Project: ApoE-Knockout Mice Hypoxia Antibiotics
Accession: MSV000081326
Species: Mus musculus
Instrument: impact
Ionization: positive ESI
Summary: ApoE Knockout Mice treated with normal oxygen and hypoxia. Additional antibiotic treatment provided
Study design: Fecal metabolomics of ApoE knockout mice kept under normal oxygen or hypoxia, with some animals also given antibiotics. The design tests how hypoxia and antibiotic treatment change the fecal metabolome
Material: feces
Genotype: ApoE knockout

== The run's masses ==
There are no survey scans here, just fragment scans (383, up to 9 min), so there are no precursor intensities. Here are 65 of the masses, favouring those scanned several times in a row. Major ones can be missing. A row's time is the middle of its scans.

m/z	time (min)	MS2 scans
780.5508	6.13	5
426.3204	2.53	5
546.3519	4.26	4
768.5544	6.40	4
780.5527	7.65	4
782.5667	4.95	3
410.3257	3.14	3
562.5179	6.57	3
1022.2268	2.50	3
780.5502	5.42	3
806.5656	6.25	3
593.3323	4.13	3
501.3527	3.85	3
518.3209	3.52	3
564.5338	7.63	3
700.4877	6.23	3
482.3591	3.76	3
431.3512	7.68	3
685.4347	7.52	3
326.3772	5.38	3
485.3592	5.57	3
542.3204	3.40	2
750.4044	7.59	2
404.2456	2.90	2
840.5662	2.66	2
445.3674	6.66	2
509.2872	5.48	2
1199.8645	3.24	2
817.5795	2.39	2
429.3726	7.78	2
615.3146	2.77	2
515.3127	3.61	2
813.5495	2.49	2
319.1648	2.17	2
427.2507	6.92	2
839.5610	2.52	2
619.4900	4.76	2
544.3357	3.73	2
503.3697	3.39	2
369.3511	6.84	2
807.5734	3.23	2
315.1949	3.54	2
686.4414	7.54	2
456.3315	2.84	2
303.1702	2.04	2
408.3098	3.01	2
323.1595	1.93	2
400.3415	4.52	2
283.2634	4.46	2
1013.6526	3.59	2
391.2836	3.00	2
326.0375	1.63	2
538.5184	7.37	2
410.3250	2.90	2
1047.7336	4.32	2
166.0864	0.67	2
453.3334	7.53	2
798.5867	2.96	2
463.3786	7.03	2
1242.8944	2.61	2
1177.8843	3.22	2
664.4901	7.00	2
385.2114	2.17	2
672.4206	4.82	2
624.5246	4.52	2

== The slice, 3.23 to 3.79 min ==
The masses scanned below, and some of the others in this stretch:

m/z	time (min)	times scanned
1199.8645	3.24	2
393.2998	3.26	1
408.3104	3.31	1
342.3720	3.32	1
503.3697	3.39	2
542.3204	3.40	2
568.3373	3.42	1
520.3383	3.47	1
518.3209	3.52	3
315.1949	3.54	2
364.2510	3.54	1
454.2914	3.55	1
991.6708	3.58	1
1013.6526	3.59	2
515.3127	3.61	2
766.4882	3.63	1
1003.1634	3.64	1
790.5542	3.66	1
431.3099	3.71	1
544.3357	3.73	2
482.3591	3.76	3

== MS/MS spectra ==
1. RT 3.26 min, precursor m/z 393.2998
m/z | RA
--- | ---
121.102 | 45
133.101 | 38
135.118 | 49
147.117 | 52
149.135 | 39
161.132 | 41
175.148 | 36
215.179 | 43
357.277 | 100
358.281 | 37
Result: [M+H]+ of C24H40O4; a weak lead is Deoxycholic acid, CC(CCC(=O)O)C1CCC2C3CCC4CC(O)CCC4(C)C3CC(O)C12C or something close to it. Likely class: Steroids and steroid derivatives.
Structure candidates, most likely first: Deoxycholic acid, CC(CCC(=O)O)C1CCC2C3CCC4CC(O)CCC4(C)C3CC(O)C12C as [M+H]+: 0.22; Isodeoxycholic acid, CC(CCC(=O)O)C1CCC2C3C(O)CC4CCCCC4(C)C3CC(O)C12C as [M+H]+: 0.14; CC(CCC(=O)O)C1CCC(C)C2C(O)CC3CC(O)CCC3(C)C2CC(O)C1 as [M+H-H2O]+: 0.06; Hyodeoxycholic acid, CC(CCC(=O)O)C1CCC2C3CC(O)C4CC(O)CCC4(C)C3CCC12C as [M+H]+: 0.04; not listed: 0.54
Fragment ions: 133.101 = C10H13+; 135.118 = C10H15+; 147.117 = C11H15+; 161.132 = C12H17+; 175.148 = C13H19+; 215.179 = C16H23+; 357.277 = C24H37O2+ (loss of 2 H2O)

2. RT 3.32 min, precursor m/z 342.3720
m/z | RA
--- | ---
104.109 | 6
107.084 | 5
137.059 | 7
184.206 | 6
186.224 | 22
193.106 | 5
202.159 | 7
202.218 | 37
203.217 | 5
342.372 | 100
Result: Best ion formula, uncertain: C22H48NO+. This scan alone may not settle the call.

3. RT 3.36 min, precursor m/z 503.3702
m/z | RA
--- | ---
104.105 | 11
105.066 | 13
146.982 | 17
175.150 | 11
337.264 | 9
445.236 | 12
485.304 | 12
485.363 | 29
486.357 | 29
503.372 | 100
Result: Best ion formula, uncertain: C31H51O5+.

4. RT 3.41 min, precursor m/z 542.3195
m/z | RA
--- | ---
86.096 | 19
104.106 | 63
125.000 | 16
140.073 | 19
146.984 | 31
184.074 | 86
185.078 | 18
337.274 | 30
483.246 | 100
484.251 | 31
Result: Likely the lipid LPC 18:2 (C26H50NO7P, [M+Na]+).
Fragment ions: 86.096 = C5H12N+; 146.984 = C4H4O4P+; 337.274 = C21H37O3+; 483.246 = C23H41NaO7P+ (loss of C3H9N)

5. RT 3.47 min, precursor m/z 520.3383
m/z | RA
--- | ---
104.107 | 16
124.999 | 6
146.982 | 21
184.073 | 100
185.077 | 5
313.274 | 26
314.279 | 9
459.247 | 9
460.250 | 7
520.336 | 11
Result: Appears at about the same time as scan 4, and together they fit one molecule, C26H50NO7P, as [M+Na]+ there and [M+H]+ here. A weak lead: LPC 18:2, C26H50NO7P, [M+H]+.
Fragment ions: 104.107 = C5H14NO+; 124.999 = C2H6O4P+; 184.073 = C5H15NO4P+; 313.274 = C19H37O3+; 520.336 = precursor

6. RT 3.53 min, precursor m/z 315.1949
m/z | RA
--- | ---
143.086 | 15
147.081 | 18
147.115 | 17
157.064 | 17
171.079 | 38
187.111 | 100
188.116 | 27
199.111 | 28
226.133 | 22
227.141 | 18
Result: Tentatively CC(C)c1ccc2c(c1)C(=O)CC1C(C)(C(=O)O)CCCC21C (C20H26O3, [M+H]+). Likely class: Prenol lipids.
Structure candidates for C20H26O3 [M+H]+, most likely first: CC(C)c1ccc2c(c1)C(=O)CC1C(C)(C(=O)O)CCCC21C: 0.53; not listed: 0.47
Fragment ions: 143.086 = C11H11+; 147.081 = C10H11O+; 157.064 = C11H9O+; 171.079 = C12H11O+; 187.111 = C13H15O+; 199.111 = C14H15O+

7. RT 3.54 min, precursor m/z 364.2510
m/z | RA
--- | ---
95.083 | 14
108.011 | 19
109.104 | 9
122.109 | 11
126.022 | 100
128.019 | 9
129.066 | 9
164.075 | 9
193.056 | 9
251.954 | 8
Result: Likely Tau-C16:0, CCCCCCCCCCCCCCCC(=O)NCCS(=O)(=O)O or a close isomer (C18H37NO4S, [M+H]+). Likely class: Fatty Acyls.
Structure candidates for C18H37NO4S [M+H]+, most likely first: Tau-C16:0, CCCCCCCCCCCCCCCC(=O)NCCS(=O)(=O)O: 0.44; not listed: 0.56
Fragment ions: 108.011 = C2H6NO2S+; 126.022 = C2H8NO3S+; 164.075 = C6H14NO2S+

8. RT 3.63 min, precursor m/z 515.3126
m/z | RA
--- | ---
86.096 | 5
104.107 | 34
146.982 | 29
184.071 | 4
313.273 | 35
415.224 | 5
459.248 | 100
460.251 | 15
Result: Fragments with one fitting formula: 104.107 C5H14NO+, 86.096 C5H12N+. Often a marker: 104.107 (choline); isomers are possible. No formula scored well. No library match.

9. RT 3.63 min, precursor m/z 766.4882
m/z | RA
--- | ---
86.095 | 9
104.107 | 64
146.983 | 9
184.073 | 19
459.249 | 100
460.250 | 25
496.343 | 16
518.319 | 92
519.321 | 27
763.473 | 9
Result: Fragments with one fitting formula: 104.107 C5H14NO+, 86.095 C5H12N+. Often a marker: 104.107 (choline); isomers are possible. No formula scored well. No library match.

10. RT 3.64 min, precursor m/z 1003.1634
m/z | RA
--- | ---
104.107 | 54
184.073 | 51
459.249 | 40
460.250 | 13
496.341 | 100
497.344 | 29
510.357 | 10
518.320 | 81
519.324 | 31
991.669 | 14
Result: Fragments with one fitting formula: 104.107 C5H14NO+. Often a marker: 104.107 (choline); isomers are possible. No formula scored well. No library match.

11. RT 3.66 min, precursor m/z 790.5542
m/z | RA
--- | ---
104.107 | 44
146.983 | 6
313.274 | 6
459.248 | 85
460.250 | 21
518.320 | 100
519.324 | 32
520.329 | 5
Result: A weak lead: PC 34:2;O2, C42H80NO10P, [M+H]+. This scan alone may not settle the call.
Fragment ions: 104.107 = C5H14NO+; 313.274 = C19H37O3+; 459.248 = C23H40O7P+

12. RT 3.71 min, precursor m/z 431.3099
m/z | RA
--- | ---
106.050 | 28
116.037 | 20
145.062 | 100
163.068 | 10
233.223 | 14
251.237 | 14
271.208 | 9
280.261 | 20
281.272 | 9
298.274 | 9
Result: Ion formula C22H43N2O6+; adduct and structure open. This scan alone may not settle the call.

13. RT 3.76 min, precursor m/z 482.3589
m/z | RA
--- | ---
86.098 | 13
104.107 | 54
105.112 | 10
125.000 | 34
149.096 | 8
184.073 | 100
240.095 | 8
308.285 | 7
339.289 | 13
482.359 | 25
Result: Best ion formula, uncertain: C24H53NO6P+. Another ion of the same compound would help confirm this.
Fragment ions: 104.107 = C5H14NO+; 125.000 = C2H6O4P+; 149.096 = C10H13O+; 184.073 = C5H15NO4P+; 339.289 = C21H39O3+; 482.359 = precursor

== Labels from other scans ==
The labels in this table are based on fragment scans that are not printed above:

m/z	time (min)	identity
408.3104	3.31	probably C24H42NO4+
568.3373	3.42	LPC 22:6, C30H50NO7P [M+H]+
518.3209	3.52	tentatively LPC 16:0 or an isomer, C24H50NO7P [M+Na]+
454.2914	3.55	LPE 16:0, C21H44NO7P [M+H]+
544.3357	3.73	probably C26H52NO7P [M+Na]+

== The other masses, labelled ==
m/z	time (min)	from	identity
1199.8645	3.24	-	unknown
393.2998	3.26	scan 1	tentatively Deoxycholic acid or an isomer, C24H40O4 [M+H]+
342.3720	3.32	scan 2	tentatively C22H48NO+
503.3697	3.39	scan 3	tentatively C31H51O5+
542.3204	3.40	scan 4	likely LPC 18:2, C26H50NO7P [M+Na]+
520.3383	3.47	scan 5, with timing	probably [M+H]+ of the molecule that gives 542.3204 (likely LPC 18:2)
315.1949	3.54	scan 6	tentatively CC(C)c1ccc2c(c1)C(=O)CC1C(C)(C(=O)O)CCCC21C, C20H26O3 [M+H]+
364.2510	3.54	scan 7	likely Tau-C16:0 or an isomer, C18H37NO4S [M+H]+
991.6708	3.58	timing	probably [2M+H]+ of the molecule that gives 518.3209 (tentatively LPC 16:0 or an isomer)
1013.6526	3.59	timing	probably [2M+Na]+ of the molecule that gives 518.3209 (tentatively LPC 16:0 or an isomer)
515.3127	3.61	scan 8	unknown
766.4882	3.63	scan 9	unknown
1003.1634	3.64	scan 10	unknown
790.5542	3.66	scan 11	tentatively PC 34:2;O2, C42H80NO10P [M+H]+
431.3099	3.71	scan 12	probably C22H43N2O6+
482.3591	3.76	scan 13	tentatively C24H53NO6P+

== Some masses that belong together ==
- At 3.40 min, 2 masses probably come from one molecule, likely LPC 18:2 (C26H50NO7P): 542.3204 [M+Na]+ and 520.3383 [M+H]+.
- At 3.52 min, 3 masses probably come from one molecule, tentatively LPC 16:0 or an isomer (C24H50NO7P): 518.3209 [M+Na]+, 991.6708 [2M+H]+ and 1013.6526 [2M+Na]+.